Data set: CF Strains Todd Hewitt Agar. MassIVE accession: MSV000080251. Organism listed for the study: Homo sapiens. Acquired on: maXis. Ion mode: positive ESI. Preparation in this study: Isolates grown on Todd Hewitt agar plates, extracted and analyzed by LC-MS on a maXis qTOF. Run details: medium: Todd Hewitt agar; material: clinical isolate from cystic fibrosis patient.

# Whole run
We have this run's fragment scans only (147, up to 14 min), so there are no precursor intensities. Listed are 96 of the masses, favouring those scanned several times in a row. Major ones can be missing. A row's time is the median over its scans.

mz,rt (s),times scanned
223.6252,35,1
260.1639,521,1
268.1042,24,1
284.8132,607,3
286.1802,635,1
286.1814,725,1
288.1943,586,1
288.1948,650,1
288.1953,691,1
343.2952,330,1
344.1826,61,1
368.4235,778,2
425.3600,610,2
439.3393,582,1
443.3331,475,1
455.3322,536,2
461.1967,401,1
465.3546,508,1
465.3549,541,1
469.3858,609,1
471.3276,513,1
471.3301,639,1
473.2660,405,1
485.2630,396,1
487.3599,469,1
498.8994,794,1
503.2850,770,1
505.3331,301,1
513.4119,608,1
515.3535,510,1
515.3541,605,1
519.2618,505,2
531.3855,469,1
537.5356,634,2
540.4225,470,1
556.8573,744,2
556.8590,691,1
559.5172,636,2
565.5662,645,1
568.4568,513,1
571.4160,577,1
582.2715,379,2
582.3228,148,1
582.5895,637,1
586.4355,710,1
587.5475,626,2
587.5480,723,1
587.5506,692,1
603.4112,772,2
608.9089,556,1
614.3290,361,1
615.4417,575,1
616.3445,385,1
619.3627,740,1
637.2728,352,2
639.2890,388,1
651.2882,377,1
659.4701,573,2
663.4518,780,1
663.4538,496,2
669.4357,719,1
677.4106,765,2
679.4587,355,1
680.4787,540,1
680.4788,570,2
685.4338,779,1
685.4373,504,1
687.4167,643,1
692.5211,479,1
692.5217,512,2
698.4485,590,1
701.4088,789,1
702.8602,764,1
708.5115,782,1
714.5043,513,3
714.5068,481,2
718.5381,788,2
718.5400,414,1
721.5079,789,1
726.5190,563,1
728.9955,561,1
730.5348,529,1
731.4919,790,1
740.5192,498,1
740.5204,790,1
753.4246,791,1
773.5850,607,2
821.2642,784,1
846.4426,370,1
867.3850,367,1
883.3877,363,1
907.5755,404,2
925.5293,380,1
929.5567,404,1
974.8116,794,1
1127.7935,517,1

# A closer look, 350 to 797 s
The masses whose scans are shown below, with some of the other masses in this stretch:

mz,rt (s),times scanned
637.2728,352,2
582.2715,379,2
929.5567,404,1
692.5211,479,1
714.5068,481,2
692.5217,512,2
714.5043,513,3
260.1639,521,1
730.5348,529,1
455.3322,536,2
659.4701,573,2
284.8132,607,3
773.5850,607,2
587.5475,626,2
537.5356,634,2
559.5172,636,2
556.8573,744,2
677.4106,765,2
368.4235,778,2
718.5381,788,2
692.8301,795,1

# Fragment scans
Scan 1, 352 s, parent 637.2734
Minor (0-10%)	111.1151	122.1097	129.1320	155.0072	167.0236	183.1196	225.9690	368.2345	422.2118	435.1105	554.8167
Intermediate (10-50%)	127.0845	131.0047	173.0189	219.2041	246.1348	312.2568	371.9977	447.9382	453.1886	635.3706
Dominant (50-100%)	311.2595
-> Fragments with one fitting formula: 111.1151 C8H15+.

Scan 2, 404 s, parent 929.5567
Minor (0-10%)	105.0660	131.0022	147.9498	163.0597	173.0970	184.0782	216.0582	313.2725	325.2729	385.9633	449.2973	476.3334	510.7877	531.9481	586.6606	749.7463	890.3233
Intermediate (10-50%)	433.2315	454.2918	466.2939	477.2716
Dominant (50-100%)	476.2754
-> Best ion formula, uncertain: C42H88N2NaO14P2+. This ion alone may not settle the call. Confidence 0.68.

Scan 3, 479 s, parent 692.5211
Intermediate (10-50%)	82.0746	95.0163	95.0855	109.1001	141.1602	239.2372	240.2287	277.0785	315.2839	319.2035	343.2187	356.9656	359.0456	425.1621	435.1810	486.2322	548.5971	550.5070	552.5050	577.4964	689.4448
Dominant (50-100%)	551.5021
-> Lipid: PE 32:0 (C37H74NO8P, [M+H]+).
Peaks: 95.0855 C7H11+; 109.1001 C8H13+; 239.2372 C16H31O+; 551.5021 C35H67O4+

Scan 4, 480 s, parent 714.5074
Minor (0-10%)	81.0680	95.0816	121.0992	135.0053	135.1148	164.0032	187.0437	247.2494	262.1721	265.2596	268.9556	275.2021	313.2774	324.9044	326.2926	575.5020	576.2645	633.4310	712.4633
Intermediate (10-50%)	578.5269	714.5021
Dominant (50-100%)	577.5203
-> Comes out with scan 3, and together they fit one molecule, C37H74NO8P, as [M+H]+ there and [M+Na]+ here. Tentatively the lipid PE 32:0 (C37H74NO8P, [M+Na]+). This ion alone may not settle the call. Confidence 0.68.
Peaks: 578.5269 C33H73NO4P+; 714.5021 C37H74NNaO8P+ (precursor)

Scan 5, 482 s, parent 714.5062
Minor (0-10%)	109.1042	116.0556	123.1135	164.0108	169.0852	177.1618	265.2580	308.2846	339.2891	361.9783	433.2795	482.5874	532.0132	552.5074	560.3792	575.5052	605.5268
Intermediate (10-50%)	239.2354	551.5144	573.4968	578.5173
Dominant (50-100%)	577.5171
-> Comes out with scan 3, and together they fit one molecule, C37H74NO8P, as [M+H]+ there and [M+Na]+ here. From this scan alone: Likely formula C39H69O8P ([M+NH4]+, ion C39H73NO8P+). A better scan would help confirm this. Confidence 0.70.
Peaks: 164.0108 C4H7NO4P+; 169.0852 C9H13O3+; 177.1618 C13H21+; 239.2354 C16H31O+; 339.2891 C21H39O3+; 573.4968 C34H70O4P+; 575.5052 C37H67O4+; 577.5171 C37H69O4+

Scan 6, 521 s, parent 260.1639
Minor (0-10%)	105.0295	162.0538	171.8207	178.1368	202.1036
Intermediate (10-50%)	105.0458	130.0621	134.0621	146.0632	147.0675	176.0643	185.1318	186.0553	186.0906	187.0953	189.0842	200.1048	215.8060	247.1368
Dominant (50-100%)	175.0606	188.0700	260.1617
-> Likely formula C16H21NO2 ([M+H]+, ion C16H22NO2+). Some main peaks are unassigned, so the spectrum may be mixed.

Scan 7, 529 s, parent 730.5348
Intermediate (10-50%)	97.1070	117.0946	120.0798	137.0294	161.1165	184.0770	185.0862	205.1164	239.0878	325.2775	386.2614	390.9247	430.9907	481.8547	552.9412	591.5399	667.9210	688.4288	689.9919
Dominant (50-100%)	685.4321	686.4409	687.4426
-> Best ion formula, uncertain: C40H77NO8P+. Some main peaks are unassigned, so the spectrum may be mixed.

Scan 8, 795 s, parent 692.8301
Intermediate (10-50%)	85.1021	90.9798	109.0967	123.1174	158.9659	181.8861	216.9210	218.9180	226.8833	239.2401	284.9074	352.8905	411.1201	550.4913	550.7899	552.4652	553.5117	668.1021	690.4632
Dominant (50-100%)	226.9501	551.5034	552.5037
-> Fragments with one fitting formula: 123.1174 C9H15+, 85.1021 C6H13+.

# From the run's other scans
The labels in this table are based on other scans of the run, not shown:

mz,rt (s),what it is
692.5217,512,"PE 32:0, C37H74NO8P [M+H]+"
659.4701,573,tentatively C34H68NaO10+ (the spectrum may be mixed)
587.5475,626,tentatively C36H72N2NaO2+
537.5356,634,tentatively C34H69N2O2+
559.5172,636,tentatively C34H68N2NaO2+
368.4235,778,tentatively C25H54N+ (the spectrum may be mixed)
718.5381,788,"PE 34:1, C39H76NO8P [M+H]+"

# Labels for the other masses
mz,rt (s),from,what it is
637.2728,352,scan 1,unknown
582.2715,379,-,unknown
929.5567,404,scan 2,tentatively C42H88N2NaO14P2+
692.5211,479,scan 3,"PE 32:0, C37H74NO8P [M+H]+"
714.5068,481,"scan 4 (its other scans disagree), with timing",probably [M+Na]+ of the molecule that gives 692.5211 (PE 32:0)
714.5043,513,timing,probably [M+Na]+ of the molecule that gives 692.5217 (PE 32:0)
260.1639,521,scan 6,probably C16H21NO2 [M+H]+ (the spectrum may be mixed)
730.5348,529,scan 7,tentatively C40H77NO8P+ (the spectrum may be mixed)
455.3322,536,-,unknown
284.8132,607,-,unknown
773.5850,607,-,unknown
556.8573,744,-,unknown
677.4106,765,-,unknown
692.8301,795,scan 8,unknown

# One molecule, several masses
- At 479 s, 2 masses probably come from one molecule, PE 32:0 (C37H74NO8P): 692.5211 [M+H]+ and 714.5068 [M+Na]+.
- At 512 s, 2 masses probably come from one molecule, PE 32:0 (C37H74NO8P): 692.5217 [M+H]+ and 714.5043 [M+Na]+.